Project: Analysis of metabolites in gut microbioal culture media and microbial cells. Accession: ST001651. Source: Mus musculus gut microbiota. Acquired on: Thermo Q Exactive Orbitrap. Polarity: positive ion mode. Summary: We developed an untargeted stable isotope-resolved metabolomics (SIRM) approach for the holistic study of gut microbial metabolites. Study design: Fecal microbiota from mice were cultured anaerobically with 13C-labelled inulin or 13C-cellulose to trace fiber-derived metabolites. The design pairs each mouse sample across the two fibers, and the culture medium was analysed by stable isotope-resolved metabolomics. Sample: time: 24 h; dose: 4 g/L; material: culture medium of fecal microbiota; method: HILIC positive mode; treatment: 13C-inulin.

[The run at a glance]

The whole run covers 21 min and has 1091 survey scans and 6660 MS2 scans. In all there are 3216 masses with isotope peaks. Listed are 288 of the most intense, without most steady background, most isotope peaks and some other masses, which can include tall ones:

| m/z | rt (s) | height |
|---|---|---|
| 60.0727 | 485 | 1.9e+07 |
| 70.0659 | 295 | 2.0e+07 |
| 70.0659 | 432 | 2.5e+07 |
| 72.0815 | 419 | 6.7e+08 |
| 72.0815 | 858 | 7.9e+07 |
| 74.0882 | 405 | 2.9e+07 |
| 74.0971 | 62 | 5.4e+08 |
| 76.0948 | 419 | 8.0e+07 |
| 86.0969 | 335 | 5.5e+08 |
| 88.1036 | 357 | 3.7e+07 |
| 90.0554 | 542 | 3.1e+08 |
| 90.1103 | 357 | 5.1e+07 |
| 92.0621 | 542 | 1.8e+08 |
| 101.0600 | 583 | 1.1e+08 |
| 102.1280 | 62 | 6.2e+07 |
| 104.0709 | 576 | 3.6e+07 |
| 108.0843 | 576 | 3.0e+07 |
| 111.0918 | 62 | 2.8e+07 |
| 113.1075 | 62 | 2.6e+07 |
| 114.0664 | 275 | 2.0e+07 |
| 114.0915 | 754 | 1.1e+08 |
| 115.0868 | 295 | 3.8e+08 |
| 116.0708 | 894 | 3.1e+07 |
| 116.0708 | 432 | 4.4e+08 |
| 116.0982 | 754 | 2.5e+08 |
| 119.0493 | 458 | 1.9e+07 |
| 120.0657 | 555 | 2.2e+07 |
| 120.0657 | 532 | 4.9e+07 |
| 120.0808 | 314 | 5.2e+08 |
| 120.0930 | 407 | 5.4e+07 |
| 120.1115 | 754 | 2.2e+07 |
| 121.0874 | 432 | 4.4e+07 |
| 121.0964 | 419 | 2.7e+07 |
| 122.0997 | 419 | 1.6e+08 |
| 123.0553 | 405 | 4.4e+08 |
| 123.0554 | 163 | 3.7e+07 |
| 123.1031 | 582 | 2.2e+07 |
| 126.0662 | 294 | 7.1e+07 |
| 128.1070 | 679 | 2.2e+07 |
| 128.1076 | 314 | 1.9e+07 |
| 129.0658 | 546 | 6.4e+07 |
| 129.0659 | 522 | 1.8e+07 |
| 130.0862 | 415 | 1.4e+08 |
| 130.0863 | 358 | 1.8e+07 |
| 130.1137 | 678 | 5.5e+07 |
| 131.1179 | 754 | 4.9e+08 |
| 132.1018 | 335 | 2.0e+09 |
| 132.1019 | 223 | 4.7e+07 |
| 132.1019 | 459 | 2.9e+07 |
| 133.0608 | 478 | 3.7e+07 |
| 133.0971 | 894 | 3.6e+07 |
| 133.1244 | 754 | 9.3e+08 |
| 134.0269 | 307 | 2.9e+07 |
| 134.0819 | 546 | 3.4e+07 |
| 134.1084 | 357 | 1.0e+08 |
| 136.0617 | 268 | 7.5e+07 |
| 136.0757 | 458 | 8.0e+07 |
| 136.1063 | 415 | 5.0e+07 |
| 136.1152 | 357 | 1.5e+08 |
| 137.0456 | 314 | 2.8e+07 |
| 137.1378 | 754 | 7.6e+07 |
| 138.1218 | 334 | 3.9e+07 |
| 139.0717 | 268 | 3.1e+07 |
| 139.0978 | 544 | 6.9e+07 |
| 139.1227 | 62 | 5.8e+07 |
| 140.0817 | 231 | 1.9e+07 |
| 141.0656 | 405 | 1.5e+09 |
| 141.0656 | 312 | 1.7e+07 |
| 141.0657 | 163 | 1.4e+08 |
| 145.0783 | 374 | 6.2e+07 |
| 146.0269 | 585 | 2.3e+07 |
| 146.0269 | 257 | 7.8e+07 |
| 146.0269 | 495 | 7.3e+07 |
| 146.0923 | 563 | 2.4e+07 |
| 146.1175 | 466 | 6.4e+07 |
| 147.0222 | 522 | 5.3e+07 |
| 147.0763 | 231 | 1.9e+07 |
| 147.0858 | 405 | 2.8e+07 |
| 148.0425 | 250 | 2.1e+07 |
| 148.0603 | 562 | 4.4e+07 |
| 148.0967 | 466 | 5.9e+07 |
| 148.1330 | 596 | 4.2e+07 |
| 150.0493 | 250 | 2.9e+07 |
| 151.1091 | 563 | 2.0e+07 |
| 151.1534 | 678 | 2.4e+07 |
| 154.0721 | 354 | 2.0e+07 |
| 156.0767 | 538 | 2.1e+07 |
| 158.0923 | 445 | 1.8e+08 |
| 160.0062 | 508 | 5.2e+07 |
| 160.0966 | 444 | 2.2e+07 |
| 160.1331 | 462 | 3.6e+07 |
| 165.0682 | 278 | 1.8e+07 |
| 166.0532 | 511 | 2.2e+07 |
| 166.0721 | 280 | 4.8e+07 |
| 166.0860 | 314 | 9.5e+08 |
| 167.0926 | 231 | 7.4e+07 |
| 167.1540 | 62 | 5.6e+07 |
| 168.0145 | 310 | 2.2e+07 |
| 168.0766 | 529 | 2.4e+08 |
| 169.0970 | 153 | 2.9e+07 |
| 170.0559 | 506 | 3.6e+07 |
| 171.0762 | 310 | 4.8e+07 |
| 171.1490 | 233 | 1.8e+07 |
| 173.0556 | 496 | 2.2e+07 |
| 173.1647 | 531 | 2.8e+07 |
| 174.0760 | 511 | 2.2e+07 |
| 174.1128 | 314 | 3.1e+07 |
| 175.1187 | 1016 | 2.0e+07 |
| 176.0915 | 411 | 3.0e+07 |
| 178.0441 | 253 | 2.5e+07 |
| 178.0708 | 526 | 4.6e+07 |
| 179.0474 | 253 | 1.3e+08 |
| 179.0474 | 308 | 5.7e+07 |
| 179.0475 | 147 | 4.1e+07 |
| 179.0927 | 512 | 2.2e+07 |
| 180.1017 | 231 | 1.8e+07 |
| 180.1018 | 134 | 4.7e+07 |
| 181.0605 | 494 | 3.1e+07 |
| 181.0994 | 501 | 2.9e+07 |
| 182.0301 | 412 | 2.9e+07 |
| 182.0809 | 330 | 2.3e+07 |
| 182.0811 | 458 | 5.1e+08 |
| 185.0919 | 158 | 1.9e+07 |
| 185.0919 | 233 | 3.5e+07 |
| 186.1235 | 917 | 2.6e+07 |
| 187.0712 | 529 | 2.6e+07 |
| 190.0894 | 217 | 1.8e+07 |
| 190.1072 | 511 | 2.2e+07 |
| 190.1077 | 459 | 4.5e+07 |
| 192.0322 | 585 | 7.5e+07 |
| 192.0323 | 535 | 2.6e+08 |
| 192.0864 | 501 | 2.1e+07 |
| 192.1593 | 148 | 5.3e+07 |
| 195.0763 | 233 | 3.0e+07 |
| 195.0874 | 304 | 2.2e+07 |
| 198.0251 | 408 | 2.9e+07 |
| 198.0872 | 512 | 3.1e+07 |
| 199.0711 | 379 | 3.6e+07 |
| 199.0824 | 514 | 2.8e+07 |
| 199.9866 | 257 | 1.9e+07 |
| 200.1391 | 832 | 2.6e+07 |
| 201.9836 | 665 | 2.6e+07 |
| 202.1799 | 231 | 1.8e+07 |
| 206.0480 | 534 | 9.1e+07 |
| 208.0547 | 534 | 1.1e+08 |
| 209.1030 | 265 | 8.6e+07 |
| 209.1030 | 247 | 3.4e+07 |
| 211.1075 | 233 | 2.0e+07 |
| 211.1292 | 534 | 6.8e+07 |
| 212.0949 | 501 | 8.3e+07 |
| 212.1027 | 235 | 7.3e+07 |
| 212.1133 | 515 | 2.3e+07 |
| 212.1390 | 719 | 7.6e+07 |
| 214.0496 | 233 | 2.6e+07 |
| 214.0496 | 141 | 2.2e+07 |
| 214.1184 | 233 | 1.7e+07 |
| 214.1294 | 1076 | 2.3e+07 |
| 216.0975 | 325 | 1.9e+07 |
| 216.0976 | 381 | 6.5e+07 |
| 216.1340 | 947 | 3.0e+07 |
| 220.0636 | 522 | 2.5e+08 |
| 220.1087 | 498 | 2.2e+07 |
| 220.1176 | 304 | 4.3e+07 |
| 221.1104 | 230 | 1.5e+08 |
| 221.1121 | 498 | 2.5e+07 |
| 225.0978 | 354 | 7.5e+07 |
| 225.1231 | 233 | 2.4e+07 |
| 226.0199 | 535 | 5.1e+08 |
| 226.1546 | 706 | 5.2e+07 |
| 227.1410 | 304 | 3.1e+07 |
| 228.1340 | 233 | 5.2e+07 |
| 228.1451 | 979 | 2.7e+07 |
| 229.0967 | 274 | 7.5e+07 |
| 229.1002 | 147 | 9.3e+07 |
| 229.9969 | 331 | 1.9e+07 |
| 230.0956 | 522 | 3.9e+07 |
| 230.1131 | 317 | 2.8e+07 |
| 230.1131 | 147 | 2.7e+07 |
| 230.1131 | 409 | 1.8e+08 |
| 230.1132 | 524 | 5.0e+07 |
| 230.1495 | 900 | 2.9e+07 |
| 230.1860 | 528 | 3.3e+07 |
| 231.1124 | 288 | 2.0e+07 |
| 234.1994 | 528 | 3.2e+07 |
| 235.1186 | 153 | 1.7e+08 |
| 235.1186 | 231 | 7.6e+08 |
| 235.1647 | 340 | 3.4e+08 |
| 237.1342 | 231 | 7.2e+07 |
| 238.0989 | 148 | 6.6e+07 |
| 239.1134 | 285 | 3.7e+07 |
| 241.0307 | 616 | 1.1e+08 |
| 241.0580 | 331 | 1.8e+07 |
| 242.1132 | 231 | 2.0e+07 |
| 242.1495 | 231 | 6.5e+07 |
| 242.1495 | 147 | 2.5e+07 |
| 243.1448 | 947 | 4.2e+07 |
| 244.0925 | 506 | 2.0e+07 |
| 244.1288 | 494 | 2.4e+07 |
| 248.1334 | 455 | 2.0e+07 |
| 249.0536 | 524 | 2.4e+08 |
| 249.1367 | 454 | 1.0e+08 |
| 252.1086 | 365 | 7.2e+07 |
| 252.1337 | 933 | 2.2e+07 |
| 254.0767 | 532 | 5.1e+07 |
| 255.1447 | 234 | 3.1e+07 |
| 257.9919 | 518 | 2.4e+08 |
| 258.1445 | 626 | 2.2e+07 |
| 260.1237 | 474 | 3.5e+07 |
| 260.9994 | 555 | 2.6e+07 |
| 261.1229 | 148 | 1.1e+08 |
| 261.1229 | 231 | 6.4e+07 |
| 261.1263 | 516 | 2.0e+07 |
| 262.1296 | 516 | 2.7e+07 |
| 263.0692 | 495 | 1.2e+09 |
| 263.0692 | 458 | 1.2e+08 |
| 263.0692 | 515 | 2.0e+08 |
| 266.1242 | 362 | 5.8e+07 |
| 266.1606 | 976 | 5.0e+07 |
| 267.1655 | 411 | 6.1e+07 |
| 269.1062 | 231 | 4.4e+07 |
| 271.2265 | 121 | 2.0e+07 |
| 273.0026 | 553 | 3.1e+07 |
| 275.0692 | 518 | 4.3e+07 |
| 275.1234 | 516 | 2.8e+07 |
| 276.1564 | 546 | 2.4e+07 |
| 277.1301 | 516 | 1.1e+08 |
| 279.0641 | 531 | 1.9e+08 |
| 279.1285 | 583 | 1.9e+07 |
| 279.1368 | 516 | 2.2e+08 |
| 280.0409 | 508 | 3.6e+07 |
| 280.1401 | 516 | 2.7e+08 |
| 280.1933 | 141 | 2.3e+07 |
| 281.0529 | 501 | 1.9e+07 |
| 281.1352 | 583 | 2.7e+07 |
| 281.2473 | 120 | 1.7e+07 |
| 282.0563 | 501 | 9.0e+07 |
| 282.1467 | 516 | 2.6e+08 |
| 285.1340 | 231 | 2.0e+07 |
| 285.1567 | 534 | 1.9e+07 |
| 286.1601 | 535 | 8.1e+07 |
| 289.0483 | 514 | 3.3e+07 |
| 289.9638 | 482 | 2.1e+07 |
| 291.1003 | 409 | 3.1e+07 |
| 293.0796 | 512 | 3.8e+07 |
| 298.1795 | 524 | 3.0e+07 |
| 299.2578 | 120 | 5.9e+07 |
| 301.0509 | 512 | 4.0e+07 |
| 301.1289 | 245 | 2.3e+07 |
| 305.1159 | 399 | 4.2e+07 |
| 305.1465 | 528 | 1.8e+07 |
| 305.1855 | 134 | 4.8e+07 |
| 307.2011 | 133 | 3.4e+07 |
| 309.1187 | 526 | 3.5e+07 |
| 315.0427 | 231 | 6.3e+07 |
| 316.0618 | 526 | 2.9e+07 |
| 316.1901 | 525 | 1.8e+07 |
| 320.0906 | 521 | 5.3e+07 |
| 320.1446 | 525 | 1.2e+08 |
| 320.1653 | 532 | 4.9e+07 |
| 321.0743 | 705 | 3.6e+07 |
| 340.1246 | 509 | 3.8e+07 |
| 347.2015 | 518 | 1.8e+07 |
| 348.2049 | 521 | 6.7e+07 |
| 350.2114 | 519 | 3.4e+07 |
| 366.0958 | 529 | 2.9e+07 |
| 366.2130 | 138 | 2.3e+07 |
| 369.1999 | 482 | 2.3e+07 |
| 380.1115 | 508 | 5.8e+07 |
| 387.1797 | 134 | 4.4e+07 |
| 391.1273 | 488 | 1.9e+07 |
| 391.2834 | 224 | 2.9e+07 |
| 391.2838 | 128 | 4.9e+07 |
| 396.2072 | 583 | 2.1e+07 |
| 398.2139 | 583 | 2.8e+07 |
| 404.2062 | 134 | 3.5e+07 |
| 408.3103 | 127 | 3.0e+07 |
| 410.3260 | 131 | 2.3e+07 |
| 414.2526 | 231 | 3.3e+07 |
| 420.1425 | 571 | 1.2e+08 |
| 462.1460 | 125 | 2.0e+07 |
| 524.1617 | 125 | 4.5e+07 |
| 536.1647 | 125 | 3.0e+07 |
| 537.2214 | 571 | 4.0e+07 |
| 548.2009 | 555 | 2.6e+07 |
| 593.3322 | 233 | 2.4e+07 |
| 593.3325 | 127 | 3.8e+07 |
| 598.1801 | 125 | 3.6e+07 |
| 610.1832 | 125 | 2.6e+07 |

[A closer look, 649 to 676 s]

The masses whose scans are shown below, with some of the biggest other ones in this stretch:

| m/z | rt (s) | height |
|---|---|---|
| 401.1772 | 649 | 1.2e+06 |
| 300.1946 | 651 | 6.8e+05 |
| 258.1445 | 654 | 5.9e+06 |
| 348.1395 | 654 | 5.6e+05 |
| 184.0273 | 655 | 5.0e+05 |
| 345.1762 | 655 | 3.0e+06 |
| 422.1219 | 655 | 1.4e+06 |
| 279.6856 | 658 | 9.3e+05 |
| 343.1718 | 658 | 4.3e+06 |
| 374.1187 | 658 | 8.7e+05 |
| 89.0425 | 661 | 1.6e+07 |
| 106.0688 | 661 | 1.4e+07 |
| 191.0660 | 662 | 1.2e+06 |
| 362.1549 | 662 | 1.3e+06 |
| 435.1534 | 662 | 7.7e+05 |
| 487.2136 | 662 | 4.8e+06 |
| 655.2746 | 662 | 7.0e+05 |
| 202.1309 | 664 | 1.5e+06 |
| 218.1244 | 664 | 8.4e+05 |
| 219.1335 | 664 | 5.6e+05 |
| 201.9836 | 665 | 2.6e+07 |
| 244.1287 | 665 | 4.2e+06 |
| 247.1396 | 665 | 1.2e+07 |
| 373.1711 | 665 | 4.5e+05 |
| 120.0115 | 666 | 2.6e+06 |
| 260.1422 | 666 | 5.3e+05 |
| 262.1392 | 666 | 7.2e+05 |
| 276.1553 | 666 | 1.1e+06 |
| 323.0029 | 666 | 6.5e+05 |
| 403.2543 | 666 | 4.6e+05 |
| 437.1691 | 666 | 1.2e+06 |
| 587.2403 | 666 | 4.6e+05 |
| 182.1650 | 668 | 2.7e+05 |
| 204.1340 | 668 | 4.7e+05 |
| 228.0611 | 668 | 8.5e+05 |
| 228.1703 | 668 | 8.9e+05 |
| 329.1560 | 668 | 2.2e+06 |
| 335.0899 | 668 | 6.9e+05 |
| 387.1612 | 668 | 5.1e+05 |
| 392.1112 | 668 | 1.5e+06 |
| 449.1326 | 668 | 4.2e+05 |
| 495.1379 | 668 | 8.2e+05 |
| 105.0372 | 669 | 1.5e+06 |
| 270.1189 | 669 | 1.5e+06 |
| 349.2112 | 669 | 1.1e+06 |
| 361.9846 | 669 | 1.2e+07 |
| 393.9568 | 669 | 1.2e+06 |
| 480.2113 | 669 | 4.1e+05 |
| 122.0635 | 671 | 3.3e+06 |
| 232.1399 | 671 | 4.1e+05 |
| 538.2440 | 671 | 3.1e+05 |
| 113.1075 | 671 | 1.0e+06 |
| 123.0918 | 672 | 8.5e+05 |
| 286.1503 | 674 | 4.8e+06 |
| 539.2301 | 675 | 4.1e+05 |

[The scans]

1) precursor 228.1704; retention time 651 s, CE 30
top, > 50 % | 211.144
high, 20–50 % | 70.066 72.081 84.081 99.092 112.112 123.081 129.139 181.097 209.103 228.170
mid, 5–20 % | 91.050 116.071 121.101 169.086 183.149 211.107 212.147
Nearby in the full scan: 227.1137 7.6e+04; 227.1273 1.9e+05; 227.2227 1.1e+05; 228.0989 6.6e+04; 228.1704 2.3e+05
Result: Best ion formula, uncertain: C11H22N3O2+. Estimated probability 0.86.
Annotated peaks:
70.066: C4H8N+
72.081: C4H10N+
84.081: C5H10N+
91.050: C2H7N2O2+
99.092: C5H11N2+
112.112: C7H14N+
116.071: C5H10NO2+
121.101: C9H13+
123.081: C8H11O+
129.139: C7H17N2+ (C4H5NO2 lost)
183.149: C10H19N2O+ (CH3NO lost)
211.144: C11H19N2O2+ (NH3 lost)
228.170: precursor

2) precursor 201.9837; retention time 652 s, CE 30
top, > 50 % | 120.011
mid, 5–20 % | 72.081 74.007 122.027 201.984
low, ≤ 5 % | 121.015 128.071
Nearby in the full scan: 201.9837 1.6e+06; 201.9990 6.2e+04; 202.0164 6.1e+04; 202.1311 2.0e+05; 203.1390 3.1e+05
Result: C3H7NO5S2, seen as [M+H]+. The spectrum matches Cysteine-S-sulfate, NC(CSS(=O)(=O)O)C(=O)O (MSI level 2). Regioisomers cannot be ruled out by MS2.
Annotated peaks:
74.007: C2H4NS+
120.011: C3H6NO2S+ (H2O3S lost)
122.027: C3H8NO2S+ (SO3 lost)
201.984: precursor

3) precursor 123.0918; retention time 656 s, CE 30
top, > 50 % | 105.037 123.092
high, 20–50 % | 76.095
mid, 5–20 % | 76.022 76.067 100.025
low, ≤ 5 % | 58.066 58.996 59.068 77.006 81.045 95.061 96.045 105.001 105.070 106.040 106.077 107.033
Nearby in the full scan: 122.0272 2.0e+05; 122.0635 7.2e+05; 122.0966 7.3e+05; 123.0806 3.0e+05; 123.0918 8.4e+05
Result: Best ion formula, uncertain: C7H11N2+. The call may need more than this one scan. The spectrum may be mixed.

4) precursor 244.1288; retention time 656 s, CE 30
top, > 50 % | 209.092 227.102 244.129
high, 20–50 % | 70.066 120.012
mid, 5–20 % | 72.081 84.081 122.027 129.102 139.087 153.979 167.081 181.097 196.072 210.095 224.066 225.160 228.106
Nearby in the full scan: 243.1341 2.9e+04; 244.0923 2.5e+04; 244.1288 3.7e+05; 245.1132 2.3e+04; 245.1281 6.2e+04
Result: Ion formula C10H18N3O4+; adduct and structure open. Estimated probability 0.99.
Annotated peaks:
70.066: C4H8N+
72.081: C4H10N+
84.081: C5H10N+
129.102: C6H13N2O+
139.087: C7H11N2O+
167.081: C8H11N2O2+ (C2H7NO2 lost)
181.097: C9H13N2O2+ (CH5NO2 lost)
196.072: C8H10N3O3+
209.092: C10H13N2O3+ (H2O + NH3 lost)
227.102: C10H15N2O4+ (NH3 lost)
244.129: precursor

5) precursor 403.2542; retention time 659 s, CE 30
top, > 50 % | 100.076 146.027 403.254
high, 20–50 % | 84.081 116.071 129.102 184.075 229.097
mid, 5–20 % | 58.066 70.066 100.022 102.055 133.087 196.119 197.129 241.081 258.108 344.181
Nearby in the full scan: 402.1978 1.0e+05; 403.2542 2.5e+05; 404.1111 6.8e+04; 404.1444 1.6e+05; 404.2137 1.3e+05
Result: Losses from the precursor: C3H9N to 344.181. Fragments with one fitting formula: 129.102 C6H13N2O+, 116.071 C5H10NO2+, 102.055 C4H8NO2+, 100.076 C5H10NO+, 84.081 C5H10N+, 70.066 C4H8N+.

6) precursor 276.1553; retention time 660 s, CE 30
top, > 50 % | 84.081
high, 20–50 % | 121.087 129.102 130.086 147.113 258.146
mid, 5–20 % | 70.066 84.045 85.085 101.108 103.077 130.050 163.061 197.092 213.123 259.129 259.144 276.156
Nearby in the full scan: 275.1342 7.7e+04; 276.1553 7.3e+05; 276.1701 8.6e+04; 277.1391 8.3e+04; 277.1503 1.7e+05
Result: Likely formula C11H21N3O5 ([M+H]+, ion C11H22N3O5+). Estimated probability 0.94. Class: Carboxylic acids and derivatives.
Annotated peaks:
70.066: C4H8N+
84.045: C4H6NO+
84.081: C5H10N+
101.108: C5H13N2+
129.102: C6H13N2O+
130.050: C5H8NO3+
130.086: C6H12NO2+
147.113: C6H15N2O2+
163.061: C6H11O5+
197.092: C9H13N2O3+
213.123: C10H17N2O3+ (CH5NO2 lost)
258.146: C11H20N3O4+ (H2O lost)
259.129: C11H19N2O5+ (NH3 lost)
276.156: precursor
Chance of each structure for C11H21N3O5 [M+H]+:
gamma-Glutamyllysine, NCCCCC(NC(=O)CCC(N)C(=O)O)C(=O)O (0.18)
lysylglutamic acid, NCCCCC(N)C(=O)NC(CCC(=O)O)C(=O)O (0.10)
none of these (0.72)

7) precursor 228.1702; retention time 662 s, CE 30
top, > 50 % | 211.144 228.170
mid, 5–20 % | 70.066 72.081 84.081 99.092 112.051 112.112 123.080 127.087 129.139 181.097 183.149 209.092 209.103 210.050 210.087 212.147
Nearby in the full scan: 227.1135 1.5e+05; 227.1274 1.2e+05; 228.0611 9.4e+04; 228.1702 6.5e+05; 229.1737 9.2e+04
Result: Best ion formula, uncertain: C11H22N3O2+. Estimated probability 0.86.
Annotated peaks:
70.066: C4H8N+
72.081: C4H10N+
84.081: C5H10N+
99.092: C5H11N2+
112.051: C4H6N3O+
112.112: C7H14N+
123.080: C8H11O+
127.087: C6H11N2O+
129.139: C7H17N2+ (C4H5NO2 lost)
183.149: C10H19N2O+ (CH3NO lost)
211.144: C11H19N2O2+ (NH3 lost)
228.170: precursor

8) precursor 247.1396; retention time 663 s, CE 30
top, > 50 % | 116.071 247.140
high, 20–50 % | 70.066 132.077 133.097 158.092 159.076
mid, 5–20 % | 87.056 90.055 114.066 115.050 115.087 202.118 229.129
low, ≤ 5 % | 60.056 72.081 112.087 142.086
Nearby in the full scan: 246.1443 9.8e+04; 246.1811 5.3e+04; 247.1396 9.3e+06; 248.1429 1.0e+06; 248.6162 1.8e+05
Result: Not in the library, but it fragments like Targinine (CNC(=N)NCCCC(N)C(=O)O) offset by +58.0055 = +C2H2O2. 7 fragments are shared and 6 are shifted. Formula C9H18N4O4, [M+H]+. The scaffold is a hypothesis.
Annotated peaks:
70.066: C4H8N+
72.081: C4H10N+
112.087: C5H10N3+
115.050: C4H7N2O2+
115.087: C5H11N2O+
116.071: C5H10NO2+
132.077: C4H10N3O2+
133.097: C5H13N2O2+
158.092: C6H12N3O2+ (C3H7NO2 lost)
202.118: C8H16N3O3+ (CH3NO lost)
229.129: C9H17N4O3+ (H2O lost)

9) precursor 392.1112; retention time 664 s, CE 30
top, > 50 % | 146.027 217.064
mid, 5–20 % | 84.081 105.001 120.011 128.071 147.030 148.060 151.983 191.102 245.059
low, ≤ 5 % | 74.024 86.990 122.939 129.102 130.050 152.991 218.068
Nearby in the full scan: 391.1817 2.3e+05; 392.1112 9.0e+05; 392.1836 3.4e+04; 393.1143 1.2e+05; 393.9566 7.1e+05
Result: Likely formula C14H21N3O8S ([M+H]+, ion C14H22N3O8S+). Estimated probability 0.91.
Annotated peaks:
74.024: C2H4NO2+
84.081: C5H10N+
86.990: C3H3OS+
105.001: C3H5O2S+
120.011: C3H6NO2S+
128.071: C6H10NO2+
129.102: C6H13N2O+
146.027: C5H8NO2S+
148.060: C5H10NO4+
151.983: C2H2NO7+
191.102: C7H15N2O4+
217.064: C8H13N2O3S+
245.059: C9H13N2O4S+

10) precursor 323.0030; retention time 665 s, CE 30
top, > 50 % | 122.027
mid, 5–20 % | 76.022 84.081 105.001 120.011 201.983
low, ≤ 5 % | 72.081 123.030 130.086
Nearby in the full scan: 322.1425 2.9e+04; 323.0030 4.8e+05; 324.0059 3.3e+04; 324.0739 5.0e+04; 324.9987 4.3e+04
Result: Fragments with one fitting formula: 84.081 C5H10N+. Tentative formulas, best first: C8H12N4O4PS2+, score 0.13.

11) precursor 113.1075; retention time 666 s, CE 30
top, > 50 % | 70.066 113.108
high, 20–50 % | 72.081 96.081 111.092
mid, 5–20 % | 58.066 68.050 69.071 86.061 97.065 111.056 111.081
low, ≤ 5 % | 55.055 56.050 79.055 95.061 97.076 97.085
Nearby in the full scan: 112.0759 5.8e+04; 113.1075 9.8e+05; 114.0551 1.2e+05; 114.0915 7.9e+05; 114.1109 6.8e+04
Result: Likely formula C6H12N2 ([M+H]+, ion C6H13N2+). Estimated probability 0.87.
Annotated peaks:
55.055: C4H7+ (C2H6N2 lost)
56.050: C3H6N+ (C3H7N lost)
58.066: C3H8N+ (C3H5N lost)
68.050: C4H6N+ (C2H7N lost)
69.071: C5H9+ (CH4N2 lost)
70.066: C4H8N+ (C2H5N lost)
72.081: C4H10N+ (C2H3N lost)
96.081: C6H10N+ (NH3 lost)
97.076: C5H9N2+ (CH4 lost)
113.108: precursor

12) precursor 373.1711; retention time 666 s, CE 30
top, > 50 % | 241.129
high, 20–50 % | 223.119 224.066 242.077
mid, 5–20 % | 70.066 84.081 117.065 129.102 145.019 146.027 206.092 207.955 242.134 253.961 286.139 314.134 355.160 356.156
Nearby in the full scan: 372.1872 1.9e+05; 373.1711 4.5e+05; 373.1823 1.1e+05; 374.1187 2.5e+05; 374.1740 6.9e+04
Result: Likely formula C15H24N4O7 ([M+H]+, ion C15H25N4O7+). Estimated probability 0.97.
Annotated peaks:
70.066: C4H8N+
84.081: C5H10N+
117.065: C4H9N2O2+
129.102: C6H13N2O+
206.092: C10H12N3O2+
224.066: C9H10N3O4+
242.077: C9H12N3O5+
314.134: C13H20N3O6+ (C2H5NO lost)

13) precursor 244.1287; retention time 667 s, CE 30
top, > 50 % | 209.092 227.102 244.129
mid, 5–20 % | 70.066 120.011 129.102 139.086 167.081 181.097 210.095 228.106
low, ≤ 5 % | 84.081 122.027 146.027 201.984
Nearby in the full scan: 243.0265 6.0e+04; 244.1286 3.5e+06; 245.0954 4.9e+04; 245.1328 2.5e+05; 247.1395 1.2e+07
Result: Ion formula C10H18N3O4+; adduct and structure open. Estimated probability 0.99.
Annotated peaks:
70.066: C4H8N+
84.081: C5H10N+
129.102: C6H13N2O+
139.086: C7H11N2O+
167.081: C8H11N2O2+ (C2H7NO2 lost)
181.097: C9H13N2O2+ (CH5NO2 lost)
209.092: C10H13N2O3+ (H2O + NH3 lost)
227.102: C10H15N2O4+ (NH3 lost)
244.129: precursor

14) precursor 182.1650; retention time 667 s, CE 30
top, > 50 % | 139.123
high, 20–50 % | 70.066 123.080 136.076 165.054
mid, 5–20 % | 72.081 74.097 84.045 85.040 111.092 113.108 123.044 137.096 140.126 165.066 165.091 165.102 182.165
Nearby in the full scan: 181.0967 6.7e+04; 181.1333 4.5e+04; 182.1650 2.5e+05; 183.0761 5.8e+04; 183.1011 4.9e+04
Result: Likely formula C10H19N3 ([M+H]+, ion C10H20N3+). Estimated probability 0.73.
Annotated peaks:
70.066: C4H8N+
72.081: C4H10N+
74.097: C4H12N+
111.092: C6H11N2+ (C4H9N lost)
113.108: C6H13N2+ (C4H7N lost)
139.123: C8H15N2+ (C2H5N lost)
182.165: precursor

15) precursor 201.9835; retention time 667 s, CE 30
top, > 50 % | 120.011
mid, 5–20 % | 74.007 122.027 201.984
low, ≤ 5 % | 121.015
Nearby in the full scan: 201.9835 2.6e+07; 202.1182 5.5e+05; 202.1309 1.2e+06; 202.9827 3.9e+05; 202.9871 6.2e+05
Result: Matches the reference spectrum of Cysteine-S-sulfate. Formula C3H7NO5S2, ion [M+H]+, structure NC(CSS(=O)(=O)O)C(=O)O.
Annotated peaks:
74.007: C2H4NS+
120.011: C3H6NO2S+ (H2O3S lost)
122.027: C3H8NO2S+ (SO3 lost)
201.984: precursor

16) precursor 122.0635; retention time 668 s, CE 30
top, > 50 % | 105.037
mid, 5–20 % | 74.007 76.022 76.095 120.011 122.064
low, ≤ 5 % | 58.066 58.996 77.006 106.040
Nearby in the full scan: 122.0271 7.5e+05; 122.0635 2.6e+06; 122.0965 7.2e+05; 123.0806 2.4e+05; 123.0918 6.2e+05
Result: Likely formula C4H11NOS ([M+H]+, ion C4H12NOS+). Estimated probability 0.94.
Annotated peaks:
58.996: C2H3S+
74.007: C2H4NS+
76.022: C2H6NS+ (C2H6O lost)
105.037: C4H9OS+ (NH3 lost)
122.064: precursor
Chance of each structure for C4H11NOS [M+H]+:
3-methylsulfinylpropan-1-amine, C[S+]([O-])CCCN (0.10)
none of these (0.90)

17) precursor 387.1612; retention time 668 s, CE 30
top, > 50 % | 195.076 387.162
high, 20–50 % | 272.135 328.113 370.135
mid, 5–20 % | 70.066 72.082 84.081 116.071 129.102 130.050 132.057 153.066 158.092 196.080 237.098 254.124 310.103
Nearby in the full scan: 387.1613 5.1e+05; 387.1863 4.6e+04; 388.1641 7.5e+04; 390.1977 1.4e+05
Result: Losses from the precursor: NH3 to 370.135. Fragments with one fitting formula: 158.092 C6H12N3O2+, 153.066 C7H9N2O2+, 130.050 C5H8NO3+, 129.102 C6H13N2O+, 116.071 C5H10NO2+, 84.081 C5H10N+, 72.082 C4H10N+, 70.066 C4H8N+. Tentative formulas, best first: C14H23N6O7+, score 0.42.

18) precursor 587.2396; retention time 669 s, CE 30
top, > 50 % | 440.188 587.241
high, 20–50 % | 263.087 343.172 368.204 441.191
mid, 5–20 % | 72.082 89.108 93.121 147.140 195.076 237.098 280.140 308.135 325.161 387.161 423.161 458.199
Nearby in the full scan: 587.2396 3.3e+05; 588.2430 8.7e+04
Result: Losses from the precursor: C5H7NO3 to 458.199. Fragments with one fitting formula: 89.108 C4H13N2+, 72.082 C4H10N+. Tentative formulas, best first: C26H35N8O6S+, score 0.10.

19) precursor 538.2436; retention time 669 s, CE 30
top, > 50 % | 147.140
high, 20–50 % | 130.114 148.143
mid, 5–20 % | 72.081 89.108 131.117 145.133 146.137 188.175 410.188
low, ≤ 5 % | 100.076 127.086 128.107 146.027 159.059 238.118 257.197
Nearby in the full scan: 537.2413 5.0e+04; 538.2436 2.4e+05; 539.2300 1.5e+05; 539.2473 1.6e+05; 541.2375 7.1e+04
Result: Fragments with one fitting formula: 89.108 C4H13N2+, 72.081 C4H10N+.

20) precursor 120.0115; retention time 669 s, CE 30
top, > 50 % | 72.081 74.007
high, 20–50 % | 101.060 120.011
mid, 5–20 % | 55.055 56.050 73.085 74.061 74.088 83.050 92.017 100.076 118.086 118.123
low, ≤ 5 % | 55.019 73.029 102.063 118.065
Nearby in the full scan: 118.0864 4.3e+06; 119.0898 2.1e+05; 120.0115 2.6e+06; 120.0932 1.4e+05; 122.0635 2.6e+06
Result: This mass peaks at the same time as that of scan 2, which has this ion among its fragments, so it may be a piece formed before the scan. Without that clue: Best ion formula, uncertain: C3H6NO2S+. May be an in-source fragment. Some main peaks are unassigned, so the spectrum may be mixed.

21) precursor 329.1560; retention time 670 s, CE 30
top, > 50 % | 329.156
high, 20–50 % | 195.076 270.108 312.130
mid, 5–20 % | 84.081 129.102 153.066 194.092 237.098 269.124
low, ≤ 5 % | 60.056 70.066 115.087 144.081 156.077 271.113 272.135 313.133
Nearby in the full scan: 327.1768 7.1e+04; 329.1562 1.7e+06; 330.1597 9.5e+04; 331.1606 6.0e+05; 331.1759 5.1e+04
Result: Losses from the precursor: NH3 to 312.130. Fragments with one fitting formula: 156.077 C6H10N3O2+, 129.102 C6H13N2O+, 115.087 C5H11N2O+, 84.081 C5H10N+, 70.066 C4H8N+.

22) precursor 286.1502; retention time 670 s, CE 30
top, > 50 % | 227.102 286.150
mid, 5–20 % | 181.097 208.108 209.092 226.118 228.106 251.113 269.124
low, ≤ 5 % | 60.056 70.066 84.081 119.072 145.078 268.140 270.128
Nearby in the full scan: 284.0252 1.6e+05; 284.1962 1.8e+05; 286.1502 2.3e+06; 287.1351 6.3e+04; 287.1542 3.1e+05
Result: Likely formula C11H19N5O4 ([M+H]+, ion C11H20N5O4+). Estimated probability 0.96. Class: Carboxylic acids and derivatives.
Annotated peaks:
70.066: C4H8N+
181.097: C9H13N2O2+
208.108: C10H14N3O2+ (CH6N2O2 lost)
209.092: C10H13N2O3+ (CH7N3O lost)
226.118: C10H16N3O3+ (CH4N2O lost)
227.102: C10H15N2O4+ (CH5N3 lost)
251.113: C11H15N4O3+ (H2O + NH3 lost)
269.124: C11H17N4O4+ (NH3 lost)
286.150: precursor
Chance of each structure for C11H19N5O4 [M+H]+:
cyclo(L-arginyl-glutamyl), N=C(N)NCCCC1NC(=O)C(CCC(=O)O)NC1=O (0.50)
NC(N)=NCCCC(NC(=O)C1CCC(=O)N1)C(=O)O (0.03)
none of these (0.47)

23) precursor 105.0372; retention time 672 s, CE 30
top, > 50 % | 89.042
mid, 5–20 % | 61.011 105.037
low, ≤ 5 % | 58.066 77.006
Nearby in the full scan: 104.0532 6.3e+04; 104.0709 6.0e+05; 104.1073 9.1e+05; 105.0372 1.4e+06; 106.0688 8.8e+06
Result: Comes out with scan 16, and together they fit one molecule, C4H11NOS, as [M+H]+ there and [M+H-NH3]+ here. So this ion is probably C4H9OS+.

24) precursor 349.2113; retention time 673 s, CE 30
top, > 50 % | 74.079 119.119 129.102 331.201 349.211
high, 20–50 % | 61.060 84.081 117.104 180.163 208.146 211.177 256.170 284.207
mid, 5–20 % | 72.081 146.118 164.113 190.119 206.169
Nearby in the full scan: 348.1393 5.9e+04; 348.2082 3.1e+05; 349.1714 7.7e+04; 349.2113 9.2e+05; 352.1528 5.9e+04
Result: Losses from the precursor: H2O to 331.201. Fragments with one fitting formula: 146.118 C7H16NO2+, 129.102 C6H13N2O+, 84.081 C5H10N+, 72.081 C4H10N+.

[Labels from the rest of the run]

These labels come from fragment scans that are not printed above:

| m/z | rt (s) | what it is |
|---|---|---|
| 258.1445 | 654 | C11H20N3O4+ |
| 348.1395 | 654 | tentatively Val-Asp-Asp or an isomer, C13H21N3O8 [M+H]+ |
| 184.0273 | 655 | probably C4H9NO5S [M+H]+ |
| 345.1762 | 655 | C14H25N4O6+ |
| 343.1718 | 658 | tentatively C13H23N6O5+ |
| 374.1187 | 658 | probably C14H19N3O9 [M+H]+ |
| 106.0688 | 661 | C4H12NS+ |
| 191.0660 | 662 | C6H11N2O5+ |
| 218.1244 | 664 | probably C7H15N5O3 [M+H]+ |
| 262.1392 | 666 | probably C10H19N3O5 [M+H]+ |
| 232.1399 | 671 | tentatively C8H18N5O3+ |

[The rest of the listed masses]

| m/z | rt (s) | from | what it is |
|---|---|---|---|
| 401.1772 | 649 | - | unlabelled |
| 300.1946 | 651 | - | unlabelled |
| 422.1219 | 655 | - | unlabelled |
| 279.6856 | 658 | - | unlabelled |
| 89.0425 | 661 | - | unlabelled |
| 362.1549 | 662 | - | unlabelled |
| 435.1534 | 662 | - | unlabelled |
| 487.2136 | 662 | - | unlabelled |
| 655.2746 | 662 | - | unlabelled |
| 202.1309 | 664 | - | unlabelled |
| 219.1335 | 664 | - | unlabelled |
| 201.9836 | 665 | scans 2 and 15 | putatively Cysteine-S-sulfate, C3H7NO5S2 [M+H]+ |
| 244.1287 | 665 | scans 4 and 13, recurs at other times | C10H18N3O4+ (perhaps background, or a peak's tail) |
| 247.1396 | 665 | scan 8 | probably C9H18N4O4 [M+H]+ |
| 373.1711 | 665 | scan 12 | probably C15H24N4O7 [M+H]+ |
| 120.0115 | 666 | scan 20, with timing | C3H6NO2S+, probably an in-source fragment of the molecule that gives 201.9836 (putatively Cysteine-S-sulfate) |
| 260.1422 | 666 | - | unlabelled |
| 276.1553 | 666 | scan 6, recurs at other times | probably C11H21N3O5 [M+H]+ (perhaps background, or a peak's tail) |
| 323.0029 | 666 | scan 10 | unlabelled |
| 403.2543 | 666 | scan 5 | unlabelled |
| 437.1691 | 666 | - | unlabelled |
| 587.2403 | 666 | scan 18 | unlabelled |
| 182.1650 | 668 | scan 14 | probably C10H19N3 [M+H]+ |
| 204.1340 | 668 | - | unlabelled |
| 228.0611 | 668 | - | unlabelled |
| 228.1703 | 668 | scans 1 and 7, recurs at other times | tentatively C11H22N3O2+ (perhaps background, or a peak's tail) |
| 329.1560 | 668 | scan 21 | unlabelled |
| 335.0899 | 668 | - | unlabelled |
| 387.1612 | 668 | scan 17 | unlabelled |
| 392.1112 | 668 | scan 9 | probably C14H21N3O8S [M+H]+ |
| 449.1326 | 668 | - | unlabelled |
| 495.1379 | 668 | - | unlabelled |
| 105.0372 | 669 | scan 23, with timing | probably [M+H-NH3]+ of the molecule that gives 122.0635 (C4H11NOS) |
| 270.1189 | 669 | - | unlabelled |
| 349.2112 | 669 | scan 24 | unlabelled |
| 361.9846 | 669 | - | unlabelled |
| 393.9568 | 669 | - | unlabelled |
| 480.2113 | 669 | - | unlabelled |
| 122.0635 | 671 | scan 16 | probably C4H11NOS [M+H]+ |
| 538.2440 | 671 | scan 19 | unlabelled |
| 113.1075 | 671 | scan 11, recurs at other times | probably C6H12N2 [M+H]+ (perhaps background, or a peak's tail) |
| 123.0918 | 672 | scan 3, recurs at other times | tentatively C7H11N2+ (the spectrum may be mixed) (perhaps background, or a peak's tail) |
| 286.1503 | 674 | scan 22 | probably C11H19N5O4 [M+H]+ |
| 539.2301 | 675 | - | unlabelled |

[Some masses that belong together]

- At 665 s, 2 masses probably come from one molecule, putatively Cysteine-S-sulfate (C3H7NO5S2): 201.9836 [M+H]+ and 120.0115 fragment.
- At 671 s, 2 masses probably come from one molecule, C4H11NOS: 122.0635 [M+H]+ and 105.0372 [M+H-NH3]+.